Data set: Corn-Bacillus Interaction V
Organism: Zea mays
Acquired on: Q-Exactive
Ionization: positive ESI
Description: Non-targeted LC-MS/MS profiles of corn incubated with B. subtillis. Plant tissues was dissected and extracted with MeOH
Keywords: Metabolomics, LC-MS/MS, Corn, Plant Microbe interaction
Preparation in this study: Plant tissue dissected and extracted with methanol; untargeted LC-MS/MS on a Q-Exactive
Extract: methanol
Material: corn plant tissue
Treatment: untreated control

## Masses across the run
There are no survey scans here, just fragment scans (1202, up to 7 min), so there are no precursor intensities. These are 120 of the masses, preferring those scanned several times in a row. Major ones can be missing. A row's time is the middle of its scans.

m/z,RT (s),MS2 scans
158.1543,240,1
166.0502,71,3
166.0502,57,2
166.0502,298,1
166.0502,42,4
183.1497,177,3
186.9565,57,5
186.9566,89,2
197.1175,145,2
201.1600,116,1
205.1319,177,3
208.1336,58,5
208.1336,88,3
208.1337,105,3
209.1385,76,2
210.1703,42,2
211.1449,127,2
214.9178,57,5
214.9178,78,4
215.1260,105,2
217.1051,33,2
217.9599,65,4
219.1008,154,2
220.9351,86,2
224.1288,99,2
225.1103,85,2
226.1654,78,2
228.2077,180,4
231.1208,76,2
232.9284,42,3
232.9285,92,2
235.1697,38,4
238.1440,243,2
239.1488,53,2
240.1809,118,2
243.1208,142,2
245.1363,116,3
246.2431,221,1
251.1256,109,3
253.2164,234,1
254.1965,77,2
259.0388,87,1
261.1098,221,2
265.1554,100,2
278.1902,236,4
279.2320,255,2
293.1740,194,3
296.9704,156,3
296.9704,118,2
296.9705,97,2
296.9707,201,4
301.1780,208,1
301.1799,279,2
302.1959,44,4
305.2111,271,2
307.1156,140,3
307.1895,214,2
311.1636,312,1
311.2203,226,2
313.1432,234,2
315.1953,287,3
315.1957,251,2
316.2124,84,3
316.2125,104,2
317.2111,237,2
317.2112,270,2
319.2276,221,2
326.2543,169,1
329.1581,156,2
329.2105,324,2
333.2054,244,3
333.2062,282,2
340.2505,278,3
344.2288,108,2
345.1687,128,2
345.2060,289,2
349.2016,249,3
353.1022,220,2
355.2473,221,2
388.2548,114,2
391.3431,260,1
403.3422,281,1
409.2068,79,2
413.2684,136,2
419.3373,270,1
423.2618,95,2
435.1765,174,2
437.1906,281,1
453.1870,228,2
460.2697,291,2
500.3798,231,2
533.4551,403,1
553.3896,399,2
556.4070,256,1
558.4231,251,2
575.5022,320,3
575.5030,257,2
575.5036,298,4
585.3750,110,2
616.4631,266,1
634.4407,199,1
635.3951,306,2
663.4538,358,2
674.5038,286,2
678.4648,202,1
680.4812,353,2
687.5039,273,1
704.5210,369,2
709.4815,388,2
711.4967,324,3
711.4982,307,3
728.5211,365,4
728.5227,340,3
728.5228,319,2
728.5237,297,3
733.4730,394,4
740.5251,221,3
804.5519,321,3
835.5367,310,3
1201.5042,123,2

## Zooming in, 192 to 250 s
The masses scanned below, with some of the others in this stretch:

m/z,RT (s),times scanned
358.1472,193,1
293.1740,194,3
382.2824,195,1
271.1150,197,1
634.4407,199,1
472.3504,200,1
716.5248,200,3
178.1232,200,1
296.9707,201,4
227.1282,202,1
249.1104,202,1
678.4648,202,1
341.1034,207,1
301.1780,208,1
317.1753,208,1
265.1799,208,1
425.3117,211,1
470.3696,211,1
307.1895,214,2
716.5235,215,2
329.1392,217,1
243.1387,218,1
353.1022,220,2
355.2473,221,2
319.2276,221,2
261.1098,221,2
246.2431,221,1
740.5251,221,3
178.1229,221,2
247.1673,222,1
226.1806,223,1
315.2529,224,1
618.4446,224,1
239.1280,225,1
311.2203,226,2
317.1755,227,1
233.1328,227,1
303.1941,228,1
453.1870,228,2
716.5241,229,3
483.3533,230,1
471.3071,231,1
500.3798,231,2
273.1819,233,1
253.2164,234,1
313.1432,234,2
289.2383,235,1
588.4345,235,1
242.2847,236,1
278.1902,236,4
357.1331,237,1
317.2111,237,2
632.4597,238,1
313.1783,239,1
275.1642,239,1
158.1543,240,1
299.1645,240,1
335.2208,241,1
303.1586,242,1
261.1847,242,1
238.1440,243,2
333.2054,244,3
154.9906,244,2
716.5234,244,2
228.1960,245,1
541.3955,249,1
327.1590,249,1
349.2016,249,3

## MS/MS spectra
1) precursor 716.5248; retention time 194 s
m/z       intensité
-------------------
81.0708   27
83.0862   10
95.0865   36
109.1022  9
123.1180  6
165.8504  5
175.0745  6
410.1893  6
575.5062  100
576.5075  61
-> Fragments are those of a phosphatidylethanolamine. Mass fits PE 34:2, C39H74NO8P, as [M+H]+.
Peaks: 576.5075: C33H71NO4P+ | 575.5062: C37H67O4+ | 175.0745: C11H11O2+ | 123.1180: C9H15+ | 109.1022: C8H13+ | 95.0865: C7H11+ | 83.0862: C6H11+ | 81.0708: C6H9+

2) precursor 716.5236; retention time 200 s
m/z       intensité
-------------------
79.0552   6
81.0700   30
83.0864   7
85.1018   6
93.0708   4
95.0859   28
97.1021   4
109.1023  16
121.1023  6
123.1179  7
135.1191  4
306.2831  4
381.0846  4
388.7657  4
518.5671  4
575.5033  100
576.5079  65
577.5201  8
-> Level 3: PE 34:2 | C39H74NO8P | [M+H]+.
Peaks: 577.5201: C37H69O4+ | 576.5079: C33H71NO4P+ | 575.5033: C37H67O4+ | 518.5671: C36H72N+ | 123.1179: C9H15+ | 121.1023: C9H13+ | 109.1023: C8H13+ | 97.1021: C7H13+ | 95.0859: C7H11+ | 93.0708: C7H9+ | 85.1018: C6H13+ | 83.0864: C6H11+ | 81.0700: C6H9+ | 79.0552: C6H7+

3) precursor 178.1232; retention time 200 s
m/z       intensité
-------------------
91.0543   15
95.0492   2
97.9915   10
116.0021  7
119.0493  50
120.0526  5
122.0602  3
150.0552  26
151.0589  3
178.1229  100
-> Ion formula C11H16NO+; adduct and structure open.
Peaks: 178.1229: C11H16NO+ precursor | 122.0602: C7H8NO+ loss of C4H8 | 119.0493: C8H7O+ loss of C3H9N | 95.0492: C6H7O+ loss of C5H9N | 91.0543: C7H7+ loss of C4H9NO

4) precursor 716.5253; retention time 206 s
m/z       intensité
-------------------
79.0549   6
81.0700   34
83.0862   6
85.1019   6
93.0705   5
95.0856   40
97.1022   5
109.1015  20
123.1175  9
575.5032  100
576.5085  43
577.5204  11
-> phosphatidylethanolamine; PE 34:2; C39H74NO8P; [M+H]+.
Peaks: 577.5204: C37H69O4+ | 575.5032: C37H67O4+ | 123.1175: C9H15+ | 109.1015: C8H13+ | 97.1022: C7H13+ | 95.0856: C7H11+ | 93.0705: C7H9+ | 85.1019: C6H13+ | 83.0862: C6H11+ | 81.0700: C6H9+ | 79.0549: C6H7+

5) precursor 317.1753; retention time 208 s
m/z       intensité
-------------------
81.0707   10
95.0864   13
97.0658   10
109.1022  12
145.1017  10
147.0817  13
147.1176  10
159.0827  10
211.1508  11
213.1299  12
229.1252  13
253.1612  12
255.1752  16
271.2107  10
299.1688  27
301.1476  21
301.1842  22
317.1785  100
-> By mass alone: 147.1176 C11H15+, 145.1017 C11H13+, 109.1022 C8H13+, 97.0658 C6H9O+, 95.0864 C7H11+, 81.0707 C6H9+. Formula: undetermined. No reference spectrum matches.

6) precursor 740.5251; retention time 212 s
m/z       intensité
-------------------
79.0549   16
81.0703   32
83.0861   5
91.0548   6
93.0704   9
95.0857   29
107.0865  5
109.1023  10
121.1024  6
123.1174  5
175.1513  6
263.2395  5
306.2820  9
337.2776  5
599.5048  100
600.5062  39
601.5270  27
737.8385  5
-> [M+H]+ of PE 36:4, C41H74NO8P (rule-based lipid annotation). Only the total of carbons and double bonds is known.
Peaks: 599.5048: C39H67O4+ | 123.1174: C9H15+ | 121.1024: C9H13+ | 109.1023: C8H13+ | 107.0865: C8H11+ | 95.0857: C7H11+ | 93.0704: C7H9+ | 91.0548: C7H7+ | 83.0861: C6H11+ | 81.0703: C6H9+ | 79.0549: C6H7+

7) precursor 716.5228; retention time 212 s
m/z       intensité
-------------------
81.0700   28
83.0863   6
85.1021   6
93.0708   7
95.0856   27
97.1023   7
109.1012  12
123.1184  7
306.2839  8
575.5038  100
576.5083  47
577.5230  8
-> PE 34:2, C39H74NO8P, [M+H]+; phosphatidylethanolamine by its class-specific fragments.
Peaks: 577.5230: C37H69O4+ | 575.5038: C37H67O4+ | 109.1012: C8H13+ | 97.1023: C7H13+ | 95.0856: C7H11+ | 93.0708: C7H9+ | 85.1021: C6H13+ | 83.0863: C6H11+ | 81.0700: C6H9+

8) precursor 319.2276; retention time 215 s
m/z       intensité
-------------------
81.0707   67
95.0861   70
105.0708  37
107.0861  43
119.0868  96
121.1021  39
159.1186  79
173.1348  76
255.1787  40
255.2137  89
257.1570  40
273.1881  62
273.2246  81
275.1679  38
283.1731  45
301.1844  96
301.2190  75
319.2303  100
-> Ion formula C20H31O3+; adduct and structure open.

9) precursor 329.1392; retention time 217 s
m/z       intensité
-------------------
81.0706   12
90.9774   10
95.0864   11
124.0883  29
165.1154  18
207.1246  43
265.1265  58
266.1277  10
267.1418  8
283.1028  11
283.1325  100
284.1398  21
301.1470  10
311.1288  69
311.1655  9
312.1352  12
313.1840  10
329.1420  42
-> Likely formula C19H20O5 ([M+H]+, ion C19H21O5+).
Peaks: 329.1420: C19H21O5+ precursor | 312.1352: C19H20O4+• | 311.1288: C19H19O4+ loss of H2O | 284.1398: C18H20O3+• | 283.1325: C18H19O3+ loss of CH2O2 | 95.0864: C7H11+ | 81.0706: C6H9+

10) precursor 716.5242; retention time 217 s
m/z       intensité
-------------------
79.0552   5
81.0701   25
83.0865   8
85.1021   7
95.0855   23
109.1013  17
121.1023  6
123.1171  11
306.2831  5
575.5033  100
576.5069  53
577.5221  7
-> Lipid: PE 34:2 (C39H74NO8P, [M+H]+).
Peaks: 577.5221: C37H69O4+ | 575.5033: C37H67O4+ | 123.1171: C9H15+ | 121.1023: C9H13+ | 109.1013: C8H13+ | 95.0855: C7H11+ | 85.1021: C6H13+ | 83.0865: C6H11+ | 81.0701: C6H9+ | 79.0552: C6H7+

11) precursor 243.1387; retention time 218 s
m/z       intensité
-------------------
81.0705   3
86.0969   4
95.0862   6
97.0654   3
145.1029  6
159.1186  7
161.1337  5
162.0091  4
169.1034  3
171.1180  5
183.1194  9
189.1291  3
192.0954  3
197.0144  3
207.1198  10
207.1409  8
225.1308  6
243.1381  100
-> By mass alone: 171.1180 C13H15+, 161.1337 C12H17+, 97.0654 C6H9O+, 95.0862 C7H11+, 86.0969 C5H12N+, 81.0705 C6H9+. Commonly read as 86.0969 (leucine or isoleucine immonium), though other structures fit. Formula: undetermined. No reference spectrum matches.

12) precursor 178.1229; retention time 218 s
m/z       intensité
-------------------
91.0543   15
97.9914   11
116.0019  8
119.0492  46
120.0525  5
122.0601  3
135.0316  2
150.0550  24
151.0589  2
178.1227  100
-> Ion formula C11H16NO+; adduct and structure open.
Peaks: 178.1227: C11H16NO+ precursor | 122.0601: C7H8NO+ loss of C4H8 | 119.0492: C8H7O+ loss of C3H9N | 91.0543: C7H7+ loss of C4H9NO

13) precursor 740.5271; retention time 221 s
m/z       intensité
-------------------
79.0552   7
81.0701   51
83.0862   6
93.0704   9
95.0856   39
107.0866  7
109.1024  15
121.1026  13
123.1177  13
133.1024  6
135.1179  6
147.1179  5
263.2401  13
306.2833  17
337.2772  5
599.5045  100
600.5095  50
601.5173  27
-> phosphatidylethanolamine; PE 36:4; C41H74NO8P; [M+H]+. Sum composition; the individual chains are not resolved.
Peaks: 601.5173: C39H69O4+ | 599.5045: C39H67O4+ | 147.1179: C11H15+ | 135.1179: C10H15+ | 133.1024: C10H13+ | 123.1177: C9H15+ | 109.1024: C8H13+ | 107.0866: C8H11+ | 95.0856: C7H11+ | 93.0704: C7H9+ | 83.0862: C6H11+ | 81.0701: C6H9+ | 79.0552: C6H7+

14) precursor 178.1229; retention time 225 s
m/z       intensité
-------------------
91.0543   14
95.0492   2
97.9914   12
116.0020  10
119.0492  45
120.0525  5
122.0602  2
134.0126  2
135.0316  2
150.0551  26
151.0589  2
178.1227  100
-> Ion formula C11H16NO+; adduct and structure open.
Peaks: 178.1227: C11H16NO+ precursor | 122.0602: C7H8NO+ loss of C4H8 | 119.0492: C8H7O+ loss of C3H9N | 95.0492: C6H7O+ loss of C5H9N | 91.0543: C7H7+ loss of C4H9NO

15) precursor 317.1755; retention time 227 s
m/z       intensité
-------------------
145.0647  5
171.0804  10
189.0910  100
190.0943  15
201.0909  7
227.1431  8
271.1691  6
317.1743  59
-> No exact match. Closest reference: 1,4a-dimethyl-9-oxo-7-propan-2-yl-3,4,10,10a-tetrahydro-2H-phenanthrene-1-carboxylic acid, CC(C)c1ccc2c(c1)C(=O)CC1C(C)(C(=O)O)CCCC21C ([M+H]+ 315.1955), shifted by +1.9793 (+O -CH2). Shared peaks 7, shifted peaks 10. Formula C19H24O4, [M+H]+.
Peaks: 317.1743: C19H25O4+ precursor | 271.1691: C18H23O2+ loss of CH2O2 | 227.1431: C16H19O+ loss of C3H6O3 | 201.0909: C13H13O2+ | 189.0910: C12H13O2+ | 171.0804: C12H11O+ | 145.0647: C10H9O+

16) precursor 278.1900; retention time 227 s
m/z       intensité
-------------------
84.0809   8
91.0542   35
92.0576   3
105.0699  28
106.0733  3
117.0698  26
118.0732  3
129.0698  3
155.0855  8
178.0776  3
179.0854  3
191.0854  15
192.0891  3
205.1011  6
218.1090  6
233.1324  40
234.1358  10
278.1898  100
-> C20H23N, seen as [M+H]+. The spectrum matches Amitriptyline, CN(C)CCC=C1c2ccccc2CCc2ccccc21 (MSI level 2). Belongs to Benzenoids > Dibenzocycloheptenes.
Peaks: 278.1898: C20H24N+ precursor | 233.1324: C18H17+ loss of C2H7N | 218.1090: C17H14+• | 205.1011: C16H13+ loss of C4H11N | 191.0854: C15H11+ loss of C5H13N | 179.0854: C14H11+ loss of C6H13N | 155.0855: C12H11+ | 129.0698: C10H9+ | 117.0698: C9H9+ | 105.0699: C8H9+ | 91.0542: C7H7+ benzyl/tropylium | 84.0809: C5H10N+

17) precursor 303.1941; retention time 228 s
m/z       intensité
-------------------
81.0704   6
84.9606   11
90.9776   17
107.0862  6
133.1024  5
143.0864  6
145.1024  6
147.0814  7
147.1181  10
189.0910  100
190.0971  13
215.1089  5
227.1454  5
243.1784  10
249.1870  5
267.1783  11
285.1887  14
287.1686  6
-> By mass alone: 147.1181 C11H15+, 143.0864 C11H11+, 133.1024 C10H13+, 107.0862 C8H11+, 81.0704 C6H9+. Ranked ion formulas (unconfirmed): C19H27O3+, score 0.36. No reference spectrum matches.

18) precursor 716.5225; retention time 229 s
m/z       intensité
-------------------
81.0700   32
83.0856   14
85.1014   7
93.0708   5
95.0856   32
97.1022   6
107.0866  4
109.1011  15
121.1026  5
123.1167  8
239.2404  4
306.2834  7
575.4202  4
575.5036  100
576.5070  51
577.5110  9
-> [M+H]+ of PE 34:2, C39H74NO8P (rule-based lipid annotation). Only the total of carbons and double bonds is known.
Peaks: 575.5036: C37H67O4+ | 123.1167: C9H15+ | 109.1011: C8H13+ | 107.0866: C8H11+ | 97.1022: C7H13+ | 95.0856: C7H11+ | 93.0708: C7H9+ | 85.1014: C6H13+ | 83.0856: C6H11+ | 81.0700: C6H9+

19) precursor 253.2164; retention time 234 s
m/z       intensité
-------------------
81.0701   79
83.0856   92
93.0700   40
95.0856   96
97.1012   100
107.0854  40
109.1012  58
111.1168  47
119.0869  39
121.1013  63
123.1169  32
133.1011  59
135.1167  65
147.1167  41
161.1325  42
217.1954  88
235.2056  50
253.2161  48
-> Ion formula C16H29O2+; adduct and structure open. Class: Fatty Acyls.
Peaks: 253.2161: C16H29O2+ precursor | 235.2056: C16H27O+ loss of H2O | 217.1954: C16H25+ loss of 2 H2O | 135.1167: C10H15+ | 133.1011: C10H13+ | 123.1169: C9H15+ | 121.1013: C9H13+ | 111.1168: C8H15+ | 109.1012: C8H13+ | 107.0854: C8H11+ | 97.1012: C7H13+ | 95.0856: C7H11+ | 93.0700: C7H9+ | 83.0856: C6H11+ | 81.0701: C6H9+

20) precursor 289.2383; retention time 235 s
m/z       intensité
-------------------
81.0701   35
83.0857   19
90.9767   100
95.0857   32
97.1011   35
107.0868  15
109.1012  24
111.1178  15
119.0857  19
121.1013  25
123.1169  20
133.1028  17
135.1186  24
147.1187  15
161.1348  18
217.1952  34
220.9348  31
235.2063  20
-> Likely formula C16H32O4 ([M+H]+, ion C16H33O4+).
Peaks: 235.2063: C16H27O+ loss of 3 H2O | 217.1952: C16H25+ | 123.1169: C9H15+ | 121.1013: C9H13+ | 119.0857: C9H11+ | 111.1178: C8H15+ | 109.1012: C8H13+ | 107.0868: C8H11+ | 97.1011: C7H13+ | 95.0857: C7H11+ | 83.0857: C6H11+ | 81.0701: C6H9+

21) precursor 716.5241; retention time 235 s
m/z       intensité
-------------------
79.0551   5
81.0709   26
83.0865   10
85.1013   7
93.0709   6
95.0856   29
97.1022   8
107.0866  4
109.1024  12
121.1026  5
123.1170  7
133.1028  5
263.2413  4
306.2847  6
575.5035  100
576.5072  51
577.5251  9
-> Level 3: PE 34:2 | C39H74NO8P | [M+H]+. Sum composition; the individual chains are not resolved.
Peaks: 575.5035: C37H67O4+ | 123.1170: C9H15+ | 109.1024: C8H13+ | 107.0866: C8H11+ | 97.1022: C7H13+ | 95.0856: C7H11+ | 93.0709: C7H9+ | 85.1013: C6H13+ | 83.0865: C6H11+ | 81.0709: C6H9+ | 79.0551: C6H7+

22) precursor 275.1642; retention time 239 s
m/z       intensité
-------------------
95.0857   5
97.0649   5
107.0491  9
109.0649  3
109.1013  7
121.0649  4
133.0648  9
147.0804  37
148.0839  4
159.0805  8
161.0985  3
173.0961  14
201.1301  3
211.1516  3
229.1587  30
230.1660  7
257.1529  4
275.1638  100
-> Likely formula C17H22O3 ([M+H]+, ion C17H23O3+).
Peaks: 275.1638: C17H23O3+ precursor | 257.1529: C17H21O2+ loss of H2O | 230.1660: C16H22O+• | 229.1587: C16H21O+ loss of CH2O2 | 173.0961: C12H13O+ | 159.0805: C11H11O+ | 147.0804: C10H11O+ | 133.0648: C9H9O+ | 121.0649: C8H9O+ | 109.1013: C8H13+ | 109.0649: C7H9O+ | 107.0491: C7H7O+ | 97.0649: C6H9O+ | 95.0857: C7H11+
Possible structures for C17H22O3 [M+H]+ (probability): Podocarpic acid, CC1(C(=O)O)CCCC2(C)c3cc(O)ccc3CCC12 (0.48) | CC1(C(=O)O)CCCC2(C)C3C=CC(=O)C=C3CCC12 (in silico) (0.03) | other (0.49)

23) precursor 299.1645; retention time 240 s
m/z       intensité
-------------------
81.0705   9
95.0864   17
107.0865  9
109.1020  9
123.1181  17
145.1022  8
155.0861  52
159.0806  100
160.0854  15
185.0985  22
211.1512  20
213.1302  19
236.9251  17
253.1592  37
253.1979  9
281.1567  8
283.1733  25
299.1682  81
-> Mass differences fit CH2O2 to 253.1592. By mass alone: 155.0861 C12H11+, 145.1022 C11H13+, 109.1020 C8H13+, 107.0865 C8H11+, 95.0864 C7H11+, 81.0705 C6H9+. Formula: undetermined. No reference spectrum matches.

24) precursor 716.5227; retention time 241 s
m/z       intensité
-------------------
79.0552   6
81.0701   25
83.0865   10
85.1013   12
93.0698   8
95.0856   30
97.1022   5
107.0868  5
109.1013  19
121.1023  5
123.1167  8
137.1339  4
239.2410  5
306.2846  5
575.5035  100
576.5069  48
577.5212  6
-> Fragments are those of a phosphatidylethanolamine. Mass fits PE 34:2, C39H74NO8P, as [M+H]+.
Peaks: 577.5212: C37H69O4+ | 575.5035: C37H67O4+ | 123.1167: C9H15+ | 121.1023: C9H13+ | 109.1013: C8H13+ | 107.0868: C8H11+ | 97.1022: C7H13+ | 95.0856: C7H11+ | 93.0698: C7H9+ | 85.1013: C6H13+ | 83.0865: C6H11+ | 81.0701: C6H9+ | 79.0552: C6H7+

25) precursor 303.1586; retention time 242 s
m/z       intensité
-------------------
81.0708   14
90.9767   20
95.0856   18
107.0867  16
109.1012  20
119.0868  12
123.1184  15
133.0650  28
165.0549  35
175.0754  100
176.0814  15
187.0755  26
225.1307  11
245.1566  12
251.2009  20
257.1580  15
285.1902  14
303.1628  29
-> Best ion formula, uncertain: C18H23O4+.
Peaks: 303.1628: C18H23O4+ precursor | 187.0755: C12H11O2+ | 175.0754: C11H11O2+ | 165.0549: C9H9O3+ | 133.0650: C9H9O+ | 119.0868: C9H11+ | 109.1012: C8H13+ | 107.0867: C8H11+ | 95.0856: C7H11+ | 81.0708: C6H9+
Possible structures for C18H22O4 [M+H]+ (probability): COC(=O)C1(C)CCCC2(C)c3ccc(O)cc3C(=O)CC12 (0.15) | other (0.85)

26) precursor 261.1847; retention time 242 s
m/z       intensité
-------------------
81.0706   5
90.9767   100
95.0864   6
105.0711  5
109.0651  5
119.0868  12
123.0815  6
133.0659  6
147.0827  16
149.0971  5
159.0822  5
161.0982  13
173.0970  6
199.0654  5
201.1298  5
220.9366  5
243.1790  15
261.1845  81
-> Best ion formula, uncertain: C17H25O2+.

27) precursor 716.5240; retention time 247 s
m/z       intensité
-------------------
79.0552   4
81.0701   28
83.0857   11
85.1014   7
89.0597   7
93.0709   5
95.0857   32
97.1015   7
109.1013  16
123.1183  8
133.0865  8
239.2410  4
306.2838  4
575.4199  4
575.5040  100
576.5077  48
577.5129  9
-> [M+H]+ of PE 34:2, C39H74NO8P (rule-based lipid annotation). Sum composition; the individual chains are not resolved.
Peaks: 575.5040: C37H67O4+ | 109.1013: C8H13+ | 97.1015: C7H13+ | 95.0857: C7H11+ | 93.0709: C7H9+ | 85.1014: C6H13+ | 83.0857: C6H11+ | 81.0701: C6H9+ | 79.0552: C6H7+

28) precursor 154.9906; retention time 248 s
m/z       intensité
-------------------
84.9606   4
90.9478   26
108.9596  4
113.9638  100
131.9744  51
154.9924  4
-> Reads as inorganic or metal-containing ion.

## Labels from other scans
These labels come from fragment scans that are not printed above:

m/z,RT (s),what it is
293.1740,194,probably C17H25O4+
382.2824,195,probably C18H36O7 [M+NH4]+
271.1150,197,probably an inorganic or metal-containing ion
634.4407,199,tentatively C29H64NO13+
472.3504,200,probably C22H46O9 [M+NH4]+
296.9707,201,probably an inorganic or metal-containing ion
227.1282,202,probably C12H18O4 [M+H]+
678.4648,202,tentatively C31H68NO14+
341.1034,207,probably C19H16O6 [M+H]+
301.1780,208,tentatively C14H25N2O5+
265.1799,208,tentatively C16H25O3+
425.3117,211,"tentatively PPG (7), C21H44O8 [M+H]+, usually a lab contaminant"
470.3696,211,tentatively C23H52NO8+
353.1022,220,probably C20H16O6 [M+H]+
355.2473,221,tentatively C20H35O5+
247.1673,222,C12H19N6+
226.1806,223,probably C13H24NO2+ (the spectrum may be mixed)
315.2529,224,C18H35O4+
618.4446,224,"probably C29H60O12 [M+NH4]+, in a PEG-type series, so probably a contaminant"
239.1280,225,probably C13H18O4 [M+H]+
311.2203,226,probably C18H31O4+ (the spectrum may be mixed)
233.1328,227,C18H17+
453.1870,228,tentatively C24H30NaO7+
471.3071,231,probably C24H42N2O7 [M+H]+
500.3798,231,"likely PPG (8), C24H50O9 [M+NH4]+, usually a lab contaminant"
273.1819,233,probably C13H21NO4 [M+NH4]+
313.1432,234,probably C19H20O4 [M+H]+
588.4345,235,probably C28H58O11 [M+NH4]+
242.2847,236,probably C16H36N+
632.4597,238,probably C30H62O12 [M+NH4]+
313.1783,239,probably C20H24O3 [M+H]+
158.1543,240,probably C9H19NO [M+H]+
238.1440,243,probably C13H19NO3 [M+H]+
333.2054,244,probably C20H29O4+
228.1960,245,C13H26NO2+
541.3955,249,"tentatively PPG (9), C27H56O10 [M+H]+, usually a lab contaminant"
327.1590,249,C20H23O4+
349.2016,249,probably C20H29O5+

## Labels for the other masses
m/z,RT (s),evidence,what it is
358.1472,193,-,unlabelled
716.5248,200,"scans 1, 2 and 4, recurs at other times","PE 34:2, C39H74NO8P [M+H]+ (perhaps background, or a peak's tail)"
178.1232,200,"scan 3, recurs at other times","C11H16NO+ (perhaps background, or a peak's tail)"
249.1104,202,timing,probably [M+Na]+ of the molecule that gives 227.1282 (C12H18O4)
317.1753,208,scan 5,unlabelled
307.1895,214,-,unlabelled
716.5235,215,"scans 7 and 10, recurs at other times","PE 34:2, C39H74NO8P [M+H]+ (perhaps background, or a peak's tail)"
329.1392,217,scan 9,probably C19H20O5 [M+H]+
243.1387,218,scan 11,unlabelled
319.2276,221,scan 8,probably C20H31O3+
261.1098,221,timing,probably [M+Na]+ of the molecule that gives 239.1280 (C13H18O4)
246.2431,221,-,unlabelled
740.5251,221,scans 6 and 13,"PE 36:4, C41H74NO8P [M+H]+"
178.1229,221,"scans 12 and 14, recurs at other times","C11H16NO+ (perhaps background, or a peak's tail)"
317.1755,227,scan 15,probably C19H24O4 [M+H]+
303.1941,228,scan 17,unlabelled
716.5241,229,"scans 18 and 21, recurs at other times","PE 34:2, C39H74NO8P [M+H]+ (perhaps background, or a peak's tail)"
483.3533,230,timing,"probably [M+H]+ of the molecule that gives 500.3798 (likely PPG (8)), usually a lab contaminant"
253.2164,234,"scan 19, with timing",probably [M+H-2H2O]+ of the molecule that gives 289.2383 (C16H32O4)
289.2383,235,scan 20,probably C16H32O4 [M+H]+
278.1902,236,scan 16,"putatively Amitriptyline, C20H23N [M+H]+"
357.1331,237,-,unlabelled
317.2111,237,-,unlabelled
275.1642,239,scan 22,probably C17H22O3 [M+H]+
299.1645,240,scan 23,unlabelled
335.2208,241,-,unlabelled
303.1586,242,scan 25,tentatively C18H23O4+
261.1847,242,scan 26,tentatively C17H25O2+
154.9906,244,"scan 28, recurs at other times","probably an inorganic or metal-containing ion (perhaps background, or a peak's tail)"
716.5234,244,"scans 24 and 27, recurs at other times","PE 34:2, C39H74NO8P [M+H]+ (perhaps background, or a peak's tail)"

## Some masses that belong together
- At 202 s, 2 masses probably come from one molecule, C12H18O4: 227.1282 [M+H]+ and 249.1104 [M+Na]+.
- At 225 s, 2 masses probably come from one molecule, C13H18O4: 239.1280 [M+H]+ and 261.1098 [M+Na]+.
- At 231 s, 2 masses probably come from one molecule, likely PPG (8) (C24H50O9), usually a lab contaminant: 500.3798 [M+NH4]+ and 483.3533 [M+H]+.
- At 235 s, 2 masses probably come from one molecule, C16H32O4: 289.2383 [M+H]+ and 253.2164 [M+H-2H2O]+.